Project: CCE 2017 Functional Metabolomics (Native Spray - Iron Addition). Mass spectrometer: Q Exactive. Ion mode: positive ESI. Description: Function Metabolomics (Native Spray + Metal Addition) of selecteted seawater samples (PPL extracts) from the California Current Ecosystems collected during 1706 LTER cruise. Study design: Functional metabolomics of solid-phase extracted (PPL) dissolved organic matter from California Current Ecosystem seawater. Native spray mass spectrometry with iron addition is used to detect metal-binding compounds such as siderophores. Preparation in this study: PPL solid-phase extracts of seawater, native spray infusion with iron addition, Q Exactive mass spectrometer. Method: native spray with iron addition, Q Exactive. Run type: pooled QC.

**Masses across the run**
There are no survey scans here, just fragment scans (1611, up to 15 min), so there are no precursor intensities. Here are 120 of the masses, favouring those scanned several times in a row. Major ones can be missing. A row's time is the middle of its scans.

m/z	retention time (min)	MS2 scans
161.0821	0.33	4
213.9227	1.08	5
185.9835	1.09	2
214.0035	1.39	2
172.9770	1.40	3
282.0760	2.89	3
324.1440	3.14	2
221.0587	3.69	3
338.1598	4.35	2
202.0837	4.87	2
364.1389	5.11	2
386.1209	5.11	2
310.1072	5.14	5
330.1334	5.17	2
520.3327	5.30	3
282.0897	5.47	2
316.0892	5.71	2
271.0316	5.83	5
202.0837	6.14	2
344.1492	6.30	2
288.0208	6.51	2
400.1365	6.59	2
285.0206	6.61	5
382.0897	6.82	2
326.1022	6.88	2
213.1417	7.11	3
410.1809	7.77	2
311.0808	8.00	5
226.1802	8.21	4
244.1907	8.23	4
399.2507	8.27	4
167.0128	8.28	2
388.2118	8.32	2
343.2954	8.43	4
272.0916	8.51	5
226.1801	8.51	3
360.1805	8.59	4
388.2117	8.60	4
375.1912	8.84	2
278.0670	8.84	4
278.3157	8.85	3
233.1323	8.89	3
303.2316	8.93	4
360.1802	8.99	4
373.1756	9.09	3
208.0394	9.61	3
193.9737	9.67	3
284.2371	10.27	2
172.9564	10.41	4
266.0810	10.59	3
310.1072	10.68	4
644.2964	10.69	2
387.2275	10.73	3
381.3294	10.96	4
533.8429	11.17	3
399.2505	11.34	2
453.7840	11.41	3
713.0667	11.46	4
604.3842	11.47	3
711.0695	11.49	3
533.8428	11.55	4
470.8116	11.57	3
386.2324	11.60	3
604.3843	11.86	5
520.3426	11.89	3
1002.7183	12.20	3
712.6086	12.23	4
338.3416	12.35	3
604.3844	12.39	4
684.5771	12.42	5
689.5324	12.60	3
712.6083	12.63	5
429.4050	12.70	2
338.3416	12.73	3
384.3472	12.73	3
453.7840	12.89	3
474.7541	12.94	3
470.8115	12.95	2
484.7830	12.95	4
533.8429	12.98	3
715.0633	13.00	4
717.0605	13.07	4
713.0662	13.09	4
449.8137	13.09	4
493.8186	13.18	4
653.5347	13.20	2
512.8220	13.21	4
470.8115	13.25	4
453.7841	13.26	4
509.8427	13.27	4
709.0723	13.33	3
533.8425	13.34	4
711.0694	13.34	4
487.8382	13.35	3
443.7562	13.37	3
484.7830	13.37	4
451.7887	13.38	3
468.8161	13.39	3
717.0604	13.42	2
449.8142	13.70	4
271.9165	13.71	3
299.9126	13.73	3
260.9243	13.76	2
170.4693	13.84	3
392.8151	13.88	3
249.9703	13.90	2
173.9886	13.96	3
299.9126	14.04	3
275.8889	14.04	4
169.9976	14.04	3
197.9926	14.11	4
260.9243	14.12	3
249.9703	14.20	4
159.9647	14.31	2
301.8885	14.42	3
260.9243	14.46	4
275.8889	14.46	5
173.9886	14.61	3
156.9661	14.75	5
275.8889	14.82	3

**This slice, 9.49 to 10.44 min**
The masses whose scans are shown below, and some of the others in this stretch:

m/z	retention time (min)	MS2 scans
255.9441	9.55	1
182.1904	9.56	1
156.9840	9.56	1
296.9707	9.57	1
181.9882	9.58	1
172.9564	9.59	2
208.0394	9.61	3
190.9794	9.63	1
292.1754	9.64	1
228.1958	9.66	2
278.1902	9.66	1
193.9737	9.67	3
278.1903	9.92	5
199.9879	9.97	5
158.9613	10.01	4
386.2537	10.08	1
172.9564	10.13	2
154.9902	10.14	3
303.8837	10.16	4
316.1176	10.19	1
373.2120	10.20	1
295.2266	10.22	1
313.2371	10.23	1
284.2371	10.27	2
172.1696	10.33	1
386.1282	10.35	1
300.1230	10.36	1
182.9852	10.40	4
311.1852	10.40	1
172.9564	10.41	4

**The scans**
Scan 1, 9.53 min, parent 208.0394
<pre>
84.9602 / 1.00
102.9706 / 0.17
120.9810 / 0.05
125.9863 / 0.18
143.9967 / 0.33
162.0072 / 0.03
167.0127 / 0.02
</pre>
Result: Reads as calcium adduct ion (CaC7H10N3O2+). Estimated probability 0.80.

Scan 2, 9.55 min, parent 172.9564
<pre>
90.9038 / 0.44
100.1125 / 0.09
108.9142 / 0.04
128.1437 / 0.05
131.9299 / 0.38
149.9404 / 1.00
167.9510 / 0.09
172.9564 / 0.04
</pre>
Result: Likely inorganic or metal-containing ion. Estimated probability 0.80.

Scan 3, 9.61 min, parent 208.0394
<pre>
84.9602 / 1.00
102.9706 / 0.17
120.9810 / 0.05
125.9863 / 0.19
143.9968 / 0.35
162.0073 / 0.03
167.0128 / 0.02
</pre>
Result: Reads as calcium adduct ion (CaC7H10N3O2+). Estimated probability 0.80.

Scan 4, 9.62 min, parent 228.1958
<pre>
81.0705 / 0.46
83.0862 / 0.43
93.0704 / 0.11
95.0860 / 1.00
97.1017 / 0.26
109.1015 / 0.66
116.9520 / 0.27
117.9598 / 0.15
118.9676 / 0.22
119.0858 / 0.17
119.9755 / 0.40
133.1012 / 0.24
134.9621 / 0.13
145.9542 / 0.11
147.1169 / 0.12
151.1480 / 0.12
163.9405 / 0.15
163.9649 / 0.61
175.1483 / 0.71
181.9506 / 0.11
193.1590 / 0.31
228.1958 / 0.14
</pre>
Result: Ion formula C13H26NO2+; adduct and structure open. Estimated probability 0.99.
Peak assignments: m/z 228.1958 C13H26NO2+ (precursor); m/z 193.1590 C13H21O+ (H2O + NH3 lost); m/z 175.1483 C13H19+ (2 H2O + NH3 lost); m/z 151.1480 C11H19+ (C2H7NO2 lost); m/z 147.1169 C11H15+; m/z 133.1012 C10H13+; m/z 119.0858 C9H11+; m/z 109.1015 C8H13+ (C5H13NO2 lost); m/z 97.1017 C7H13+ (C6H13NO2 lost); m/z 95.0860 C7H11+ (C6H15NO2 lost); m/z 93.0704 C7H9+; m/z 83.0862 C6H11+ (C7H15NO2 lost); m/z 81.0705 C6H9+ (C7H17NO2 lost)

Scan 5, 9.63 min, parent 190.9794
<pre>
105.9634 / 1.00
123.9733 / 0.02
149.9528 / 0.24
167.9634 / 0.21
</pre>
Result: Likely inorganic or metal-containing ion. Estimated probability 0.80.

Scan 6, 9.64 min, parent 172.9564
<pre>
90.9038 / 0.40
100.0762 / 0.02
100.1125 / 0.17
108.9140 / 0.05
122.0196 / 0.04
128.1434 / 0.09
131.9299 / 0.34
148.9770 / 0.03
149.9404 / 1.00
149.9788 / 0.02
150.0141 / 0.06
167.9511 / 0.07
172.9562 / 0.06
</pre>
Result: Reads as iron adduct ion (FeC4H6N2Cl+). Estimated probability 0.97.

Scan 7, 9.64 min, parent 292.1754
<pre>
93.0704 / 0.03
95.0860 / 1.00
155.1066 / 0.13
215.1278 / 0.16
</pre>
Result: Likely formula C13H22O6 ([M+NH4]+, ion C13H26NO6+). Estimated probability 1.00. Class: Carboxylic acids and derivatives.
Peak assignments: m/z 215.1278 C11H19O4+ (C2H7NO2 lost); m/z 155.1066 C9H15O2+ (C4H11NO4 lost); m/z 95.0860 C7H11+ (C6H15NO6 lost)

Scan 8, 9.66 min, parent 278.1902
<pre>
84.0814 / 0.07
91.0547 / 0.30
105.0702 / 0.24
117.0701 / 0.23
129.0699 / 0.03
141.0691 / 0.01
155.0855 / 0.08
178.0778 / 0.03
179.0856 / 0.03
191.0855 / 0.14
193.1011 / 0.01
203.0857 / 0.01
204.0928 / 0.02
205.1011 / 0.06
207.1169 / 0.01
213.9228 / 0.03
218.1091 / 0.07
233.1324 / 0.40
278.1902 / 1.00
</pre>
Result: Level 2: Amitriptyline | C20H23N | [M+H]+ | CN(C)CCC=C1c2ccccc2CCc2ccccc21.
Peak assignments: m/z 278.1902 C20H24N+ (precursor); m/z 233.1324 C18H17+ (C2H7N lost); m/z 218.1091 C17H14+•; m/z 207.1169 C16H15+ (*C=C1c2ccccc2CCc2ccccc21); m/z 205.1011 C16H13+ (*C=C1c2ccccc2CCc2ccccc21); m/z 193.1011 C15H13+ (C5H11N lost); m/z 191.0855 C15H11+ (C5H13N lost); m/z 179.0856 C14H11+ (C6H13N lost); m/z 155.0855 C12H11+ (C8H13N lost); m/z 129.0699 C10H9+ (C10H15N lost); m/z 117.0701 C9H9+ (C11H15N lost); m/z 105.0702 C8H9+ (C12H15N lost); m/z 91.0547 C7H7+ benzyl/tropylium; m/z 84.0814 C5H10N+ (C15H14 lost)

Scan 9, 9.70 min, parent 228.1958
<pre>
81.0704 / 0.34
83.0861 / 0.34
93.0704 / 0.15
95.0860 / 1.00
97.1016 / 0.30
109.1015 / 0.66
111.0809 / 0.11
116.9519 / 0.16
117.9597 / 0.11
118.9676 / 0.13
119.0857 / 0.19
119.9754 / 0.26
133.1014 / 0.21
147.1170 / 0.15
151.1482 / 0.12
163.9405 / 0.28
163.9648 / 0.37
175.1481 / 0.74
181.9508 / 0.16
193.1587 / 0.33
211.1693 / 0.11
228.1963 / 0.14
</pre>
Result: Ion formula C13H26NO2+; adduct and structure open. Estimated probability 1.00. Class: Fatty Acyls.
Peak assignments: m/z 228.1963 C13H26NO2+ (precursor); m/z 211.1693 C13H23O2+ (NH3 lost); m/z 193.1587 C13H21O+ (H2O + NH3 lost); m/z 175.1481 C13H19+ (2 H2O + NH3 lost); m/z 151.1482 C11H19+ (C2H7NO2 lost); m/z 147.1170 C11H15+; m/z 133.1014 C10H13+; m/z 119.0857 C9H11+; m/z 111.0809 C7H11O+ (C6H15NO lost); m/z 109.1015 C8H13+ (C5H13NO2 lost); m/z 97.1016 C7H13+ (C6H13NO2 lost); m/z 95.0860 C7H11+ (C6H15NO2 lost); m/z 93.0704 C7H9+; m/z 83.0861 C6H11+ (C7H15NO2 lost); m/z 81.0704 C6H9+ (C7H17NO2 lost)

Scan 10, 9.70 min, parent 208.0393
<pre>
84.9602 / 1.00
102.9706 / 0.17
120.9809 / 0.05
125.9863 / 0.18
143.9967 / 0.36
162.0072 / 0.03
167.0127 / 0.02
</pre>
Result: Reads as calcium adduct ion (CaC7H10N3O2+). Estimated probability 0.80.

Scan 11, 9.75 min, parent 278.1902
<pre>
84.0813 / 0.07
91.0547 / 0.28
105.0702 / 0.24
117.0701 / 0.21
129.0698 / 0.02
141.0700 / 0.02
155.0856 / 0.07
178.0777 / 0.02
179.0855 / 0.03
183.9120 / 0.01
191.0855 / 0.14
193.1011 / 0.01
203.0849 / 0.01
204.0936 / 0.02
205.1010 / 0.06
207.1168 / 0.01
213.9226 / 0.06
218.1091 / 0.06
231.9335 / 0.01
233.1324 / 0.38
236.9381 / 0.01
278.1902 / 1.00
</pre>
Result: Neutral formula C20H23N ([M+H]+); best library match Amitriptyline, SMILES CN(C)CCC=C1c2ccccc2CCc2ccccc21. Compound class: Benzenoids / Dibenzocycloheptenes.
Peak assignments: m/z 278.1902 C20H24N+ (precursor); m/z 233.1324 C18H17+ (C2H7N lost); m/z 218.1091 C17H14+•; m/z 207.1168 C16H15+ (*C=C1c2ccccc2CCc2ccccc21); m/z 205.1010 C16H13+ (*C=C1c2ccccc2CCc2ccccc21); m/z 193.1011 C15H13+ (C5H11N lost); m/z 191.0855 C15H11+ (C5H13N lost); m/z 179.0855 C14H11+ (C6H13N lost); m/z 155.0856 C12H11+ (C8H13N lost); m/z 141.0700 C11H9+ (C9H15N lost); m/z 129.0698 C10H9+ (C10H15N lost); m/z 117.0701 C9H9+ (C11H15N lost); m/z 105.0702 C8H9+ (C12H15N lost); m/z 91.0547 C7H7+ benzyl/tropylium; m/z 84.0813 C5H10N+ (C15H14 lost)

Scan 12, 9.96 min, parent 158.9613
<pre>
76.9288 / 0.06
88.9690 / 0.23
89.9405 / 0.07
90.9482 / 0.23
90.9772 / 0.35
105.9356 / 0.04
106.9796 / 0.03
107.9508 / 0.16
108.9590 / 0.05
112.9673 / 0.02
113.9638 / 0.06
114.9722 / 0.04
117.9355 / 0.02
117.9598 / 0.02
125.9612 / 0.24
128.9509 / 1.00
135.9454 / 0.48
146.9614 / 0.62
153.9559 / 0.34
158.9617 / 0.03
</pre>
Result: Likely salt cluster ion. Estimated probability 0.80.

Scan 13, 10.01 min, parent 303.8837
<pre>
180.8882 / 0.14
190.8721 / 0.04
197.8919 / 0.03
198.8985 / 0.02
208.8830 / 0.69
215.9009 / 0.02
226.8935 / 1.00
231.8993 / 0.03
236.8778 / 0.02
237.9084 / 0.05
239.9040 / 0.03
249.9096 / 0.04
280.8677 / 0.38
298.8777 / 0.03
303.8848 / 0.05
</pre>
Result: Likely inorganic or metal-containing ion. Estimated probability 0.80.

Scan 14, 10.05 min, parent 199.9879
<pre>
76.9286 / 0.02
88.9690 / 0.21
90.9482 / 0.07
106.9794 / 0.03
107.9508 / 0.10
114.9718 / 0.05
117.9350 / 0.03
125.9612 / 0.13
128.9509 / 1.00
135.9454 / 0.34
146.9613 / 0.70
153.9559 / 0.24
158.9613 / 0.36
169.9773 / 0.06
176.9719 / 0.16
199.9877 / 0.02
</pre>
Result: Likely inorganic or metal-containing ion. Estimated probability 0.80.

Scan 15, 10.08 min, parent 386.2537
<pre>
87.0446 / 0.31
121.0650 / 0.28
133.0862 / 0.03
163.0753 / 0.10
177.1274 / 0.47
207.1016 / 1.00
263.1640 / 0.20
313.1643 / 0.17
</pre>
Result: Ion formula C20H36NO6+; adduct and structure open. Estimated probability 1.00. Class: Benzene and substituted derivatives.
Peak assignments: m/z 313.1643 C16H25O6+ (C4H11N lost); m/z 207.1016 C12H15O3+; m/z 177.1274 C12H17O+; m/z 163.0753 C10H11O2+; m/z 121.0650 C8H9O+; m/z 87.0446 C4H7O2+

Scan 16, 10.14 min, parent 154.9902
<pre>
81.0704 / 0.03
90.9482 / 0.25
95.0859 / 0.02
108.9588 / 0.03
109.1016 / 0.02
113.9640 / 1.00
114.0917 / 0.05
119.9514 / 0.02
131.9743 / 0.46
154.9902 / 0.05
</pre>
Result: Reads as iron adduct ion (FeC4H7N2O+). Estimated probability 0.92.

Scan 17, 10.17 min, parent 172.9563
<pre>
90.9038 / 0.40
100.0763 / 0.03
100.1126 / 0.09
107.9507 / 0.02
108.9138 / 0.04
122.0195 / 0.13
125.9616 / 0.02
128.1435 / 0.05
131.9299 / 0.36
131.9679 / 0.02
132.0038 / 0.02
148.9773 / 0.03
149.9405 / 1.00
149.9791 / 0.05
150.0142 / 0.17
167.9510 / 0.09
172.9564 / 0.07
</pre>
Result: Likely inorganic or metal-containing ion. Estimated probability 0.80.

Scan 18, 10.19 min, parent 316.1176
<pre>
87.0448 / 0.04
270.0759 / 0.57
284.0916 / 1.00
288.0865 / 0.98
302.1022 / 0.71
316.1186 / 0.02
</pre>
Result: Likely formula C17H17NO5 ([M+H]+, ion C17H18NO5+). Estimated probability 0.98.
Peak assignments: m/z 316.1186 C17H18NO5+ (precursor); m/z 302.1022 C16H16NO5+ (CH2 lost); m/z 288.0865 C15H14NO5+ (C2H4 lost); m/z 284.0916 C16H14NO4+ (CH4O lost); m/z 270.0759 C15H12NO4+ (C2H6O lost)

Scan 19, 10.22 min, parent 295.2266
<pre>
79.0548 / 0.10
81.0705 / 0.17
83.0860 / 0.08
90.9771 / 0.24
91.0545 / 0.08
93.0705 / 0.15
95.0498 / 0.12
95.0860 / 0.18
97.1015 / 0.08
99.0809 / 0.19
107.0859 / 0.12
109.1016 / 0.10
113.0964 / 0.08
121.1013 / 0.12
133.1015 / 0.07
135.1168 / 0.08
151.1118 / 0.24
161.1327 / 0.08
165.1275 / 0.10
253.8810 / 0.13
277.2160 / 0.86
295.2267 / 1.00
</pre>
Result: Ion formula C18H31O3+; adduct and structure open. Estimated probability 1.00.
Peak assignments: m/z 295.2267 C18H31O3+ (precursor); m/z 277.2160 C18H29O2+ (H2O lost); m/z 165.1275 C11H17O+ (C7H14O2 lost); m/z 161.1327 C12H17+ (C6H14O3 lost); m/z 151.1118 C10H15O+ (C8H16O2 lost); m/z 135.1168 C10H15+ (C8H16O3 lost); m/z 133.1015 C10H13+ (C8H18O3 lost); m/z 121.1013 C9H13+ (C9H18O3 lost); m/z 113.0964 C7H13O+ (C11H18O2 lost); m/z 109.1016 C8H13+ (C10H18O3 lost); m/z 107.0859 C8H11+ (C10H20O3 lost); m/z 99.0809 C6H11O+ (C12H20O2 lost); m/z 97.1015 C7H13+ (C11H18O3 lost); m/z 95.0860 C7H11+; m/z 95.0498 C6H7O+; m/z 93.0705 C7H9+; m/z 91.0545 C7H7+; m/z 83.0860 C6H11+; m/z 81.0705 C6H9+; m/z 79.0548 C6H7+

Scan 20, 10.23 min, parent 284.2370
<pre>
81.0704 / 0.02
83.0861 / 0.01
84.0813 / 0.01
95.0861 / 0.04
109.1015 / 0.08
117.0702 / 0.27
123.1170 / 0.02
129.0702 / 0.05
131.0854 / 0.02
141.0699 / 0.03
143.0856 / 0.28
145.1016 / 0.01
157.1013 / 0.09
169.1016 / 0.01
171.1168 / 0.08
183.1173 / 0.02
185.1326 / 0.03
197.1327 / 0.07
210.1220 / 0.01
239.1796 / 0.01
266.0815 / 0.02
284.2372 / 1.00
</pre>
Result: Ion formula C20H30N+; adduct and structure open. Estimated probability 1.00.
Peak assignments: m/z 284.2372 C20H30N+ (precursor); m/z 239.1796 C18H23+ (C2H7N lost); m/z 197.1327 C15H17+ (C5H13N lost); m/z 185.1326 C14H17+ (C6H13N lost); m/z 183.1173 C14H15+ (C6H15N lost); m/z 171.1168 C13H15+ (C7H15N lost); m/z 157.1013 C12H13+ (C8H17N lost); m/z 143.0856 C11H11+ (C9H19N lost); m/z 141.0699 C11H9+ (C9H21N lost); m/z 131.0854 C10H11+ (C10H19N lost); m/z 129.0702 C10H9+ (C10H21N lost); m/z 123.1170 C9H15+ (C11H15N lost); m/z 117.0702 C9H9+ (C11H21N lost); m/z 109.1015 C8H13+ (C12H17N lost); m/z 95.0861 C7H11+ (C13H19N lost); m/z 81.0704 C6H9+

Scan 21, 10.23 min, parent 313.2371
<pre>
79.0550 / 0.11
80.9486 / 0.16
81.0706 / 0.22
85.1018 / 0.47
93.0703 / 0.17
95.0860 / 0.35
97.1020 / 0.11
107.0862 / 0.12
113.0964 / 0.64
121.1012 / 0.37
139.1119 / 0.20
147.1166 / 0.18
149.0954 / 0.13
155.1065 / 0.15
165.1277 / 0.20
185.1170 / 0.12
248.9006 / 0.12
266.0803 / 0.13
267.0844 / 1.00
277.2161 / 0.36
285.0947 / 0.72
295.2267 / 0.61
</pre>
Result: Ion formula C18H33O4+; adduct and structure open. Estimated probability 0.99.
Peak assignments: m/z 295.2267 C18H31O3+ (H2O lost); m/z 277.2161 C18H29O2+ (2 H2O lost); m/z 185.1170 C10H17O3+ (C8H16O lost); m/z 165.1277 C11H17O+ (C7H16O3 lost); m/z 155.1065 C9H15O2+ (C9H18O2 lost); m/z 149.0954 C10H13O+; m/z 147.1166 C11H15+; m/z 139.1119 C9H15O+ (C9H18O3 lost); m/z 121.1012 C9H13+ (C9H20O4 lost); m/z 113.0964 C7H13O+; m/z 107.0862 C8H11+; m/z 97.1020 C7H13+; m/z 95.0860 C7H11+; m/z 93.0703 C7H9+; m/z 85.1018 C6H13+; m/z 81.0706 C6H9+; m/z 79.0550 C6H7+
Structure candidates for C18H32O4 [M+H]+, most likely first: 10,12-dioxooctadecanoic acid, CCCCCCC(=O)CC(=O)CCCCCCCCC(=O)O (0.13); something else (0.87)

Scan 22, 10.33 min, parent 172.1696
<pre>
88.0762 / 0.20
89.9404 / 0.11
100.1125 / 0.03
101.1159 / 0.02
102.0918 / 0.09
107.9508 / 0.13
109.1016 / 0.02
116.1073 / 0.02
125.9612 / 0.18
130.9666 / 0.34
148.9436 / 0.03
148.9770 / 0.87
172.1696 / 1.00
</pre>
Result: Likely formula C10H21NO ([M+H]+, ion C10H22NO+). Some main peaks are unassigned, so the spectrum may be mixed.

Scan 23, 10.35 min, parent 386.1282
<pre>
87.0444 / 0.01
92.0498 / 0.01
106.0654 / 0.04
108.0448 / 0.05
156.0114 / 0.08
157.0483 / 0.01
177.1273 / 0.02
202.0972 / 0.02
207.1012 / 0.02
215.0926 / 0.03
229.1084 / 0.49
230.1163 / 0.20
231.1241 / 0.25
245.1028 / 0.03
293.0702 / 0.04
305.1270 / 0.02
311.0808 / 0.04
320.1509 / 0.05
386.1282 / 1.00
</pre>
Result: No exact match. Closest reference: Sulfapyrazole, Cc1cc(NS(=O)(=O)c2ccc(N)cc2)n(-c2ccccc2)n1 ([M+H]+ 329.1067), shifted by +57.0215 (+C2H3NO). That gives C18H19N5O3S ([M+H]+). The formula is firmer than the structure.
Peak assignments: m/z 386.1282 C18H20N5O3S+ (precursor); m/z 293.0702 C12H13N4O3S+ (C6H7N lost); m/z 231.1241 C12H15N4O+ (C6H5NO2S lost); m/z 230.1163 C12H14N4O+•; m/z 229.1084 C12H13N4O+ (C6H7NO2S lost); m/z 215.0926 C11H11N4O+ (C7H9NO2S lost); m/z 202.0972 C11H12N3O+ (C7H8N2O2S lost); m/z 156.0114 C6H6NO2S+; m/z 108.0448 C6H6NO+; m/z 106.0654 C7H8N+; m/z 92.0498 C6H6N+

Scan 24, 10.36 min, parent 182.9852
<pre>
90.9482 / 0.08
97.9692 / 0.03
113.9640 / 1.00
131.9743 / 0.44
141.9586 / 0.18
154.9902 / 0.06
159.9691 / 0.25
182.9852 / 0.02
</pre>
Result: Likely inorganic or metal-containing ion. Estimated probability 0.80.

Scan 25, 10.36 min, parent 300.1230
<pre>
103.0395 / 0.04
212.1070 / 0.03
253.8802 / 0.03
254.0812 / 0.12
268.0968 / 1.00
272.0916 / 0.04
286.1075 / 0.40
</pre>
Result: Likely formula C17H17NO4 ([M+H]+, ion C17H18NO4+). Estimated probability 0.96.
Peak assignments: m/z 286.1075 C16H16NO4+ (CH2 lost); m/z 272.0916 C15H14NO4+ (C2H4 lost); m/z 268.0968 C16H14NO3+ (CH4O lost); m/z 254.0812 C15H12NO3+ (C2H6O lost)
Structure candidates for C17H17NO4 [M+H]+, most likely first: COC(=O)c1cc2cc3c4c(c2oc1=O)CCCN4CCC3 (in silico) (0.17); COC(=O)c1cc2c([nH]c1=O)-c1cc(C)ccc1OCC2C (0.08); something else (0.75)

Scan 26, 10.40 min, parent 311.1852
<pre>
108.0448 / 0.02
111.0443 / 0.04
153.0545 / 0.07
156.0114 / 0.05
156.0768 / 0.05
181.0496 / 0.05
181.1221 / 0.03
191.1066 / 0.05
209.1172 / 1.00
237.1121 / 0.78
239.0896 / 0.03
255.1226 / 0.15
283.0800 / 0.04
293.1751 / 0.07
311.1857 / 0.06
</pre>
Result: Likely formula C17H26O5 ([M+H]+, ion C17H27O5+). Estimated probability 0.83.
Peak assignments: m/z 311.1857 C17H27O5+ (precursor); m/z 293.1751 C17H25O4+ (H2O lost); m/z 255.1226 C13H19O5+ (C4H8 lost); m/z 237.1121 C13H17O4+ (C4H10O lost); m/z 209.1172 C12H17O3+ (C5H10O2 lost); m/z 191.1066 C12H15O2+ (C5H12O3 lost); m/z 181.0496 C9H9O4+ (C8H18O lost); m/z 153.0545 C8H9O3+ (C9H18O2 lost)

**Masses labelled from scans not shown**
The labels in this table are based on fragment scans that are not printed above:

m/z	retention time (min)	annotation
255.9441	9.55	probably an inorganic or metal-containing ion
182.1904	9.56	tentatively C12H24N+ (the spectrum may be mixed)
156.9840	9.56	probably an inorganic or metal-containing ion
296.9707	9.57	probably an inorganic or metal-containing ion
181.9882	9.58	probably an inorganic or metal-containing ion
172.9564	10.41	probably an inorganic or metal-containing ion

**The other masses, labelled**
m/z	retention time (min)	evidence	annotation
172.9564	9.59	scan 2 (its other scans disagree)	probably an inorganic or metal-containing ion
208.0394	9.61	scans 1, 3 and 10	probably a calcium adduct ion
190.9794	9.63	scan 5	probably an inorganic or metal-containing ion
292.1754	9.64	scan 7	probably C13H22O6 [M+NH4]+
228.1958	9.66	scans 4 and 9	C13H26NO2+
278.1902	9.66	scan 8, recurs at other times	putatively Amitriptyline, C20H23N [M+H]+ (perhaps background, or a peak's tail)
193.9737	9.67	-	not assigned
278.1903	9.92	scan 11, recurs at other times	putatively Amitriptyline, C20H23N [M+H]+ (perhaps background, or a peak's tail)
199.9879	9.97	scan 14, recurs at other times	probably an inorganic or metal-containing ion (perhaps background, or a peak's tail)
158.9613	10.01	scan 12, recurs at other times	probably a salt cluster ion (perhaps background, or a peak's tail)
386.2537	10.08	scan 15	C20H36NO6+
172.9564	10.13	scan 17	probably an inorganic or metal-containing ion
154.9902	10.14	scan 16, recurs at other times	probably an iron adduct ion (perhaps background, or a peak's tail)
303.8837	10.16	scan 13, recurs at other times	probably an inorganic or metal-containing ion (perhaps background, or a peak's tail)
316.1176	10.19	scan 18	probably C17H17NO5 [M+H]+
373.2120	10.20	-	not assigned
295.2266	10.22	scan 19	C18H31O3+
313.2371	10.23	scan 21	C18H33O4+
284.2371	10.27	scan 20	C20H30N+
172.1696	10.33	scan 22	probably C10H21NO [M+H]+ (the spectrum may be mixed)
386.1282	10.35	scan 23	probably C18H19N5O3S [M+H]+
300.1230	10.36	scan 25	probably C17H17NO4 [M+H]+
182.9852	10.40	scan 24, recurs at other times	probably an inorganic or metal-containing ion (perhaps background, or a peak's tail)
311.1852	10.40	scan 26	probably C17H26O5 [M+H]+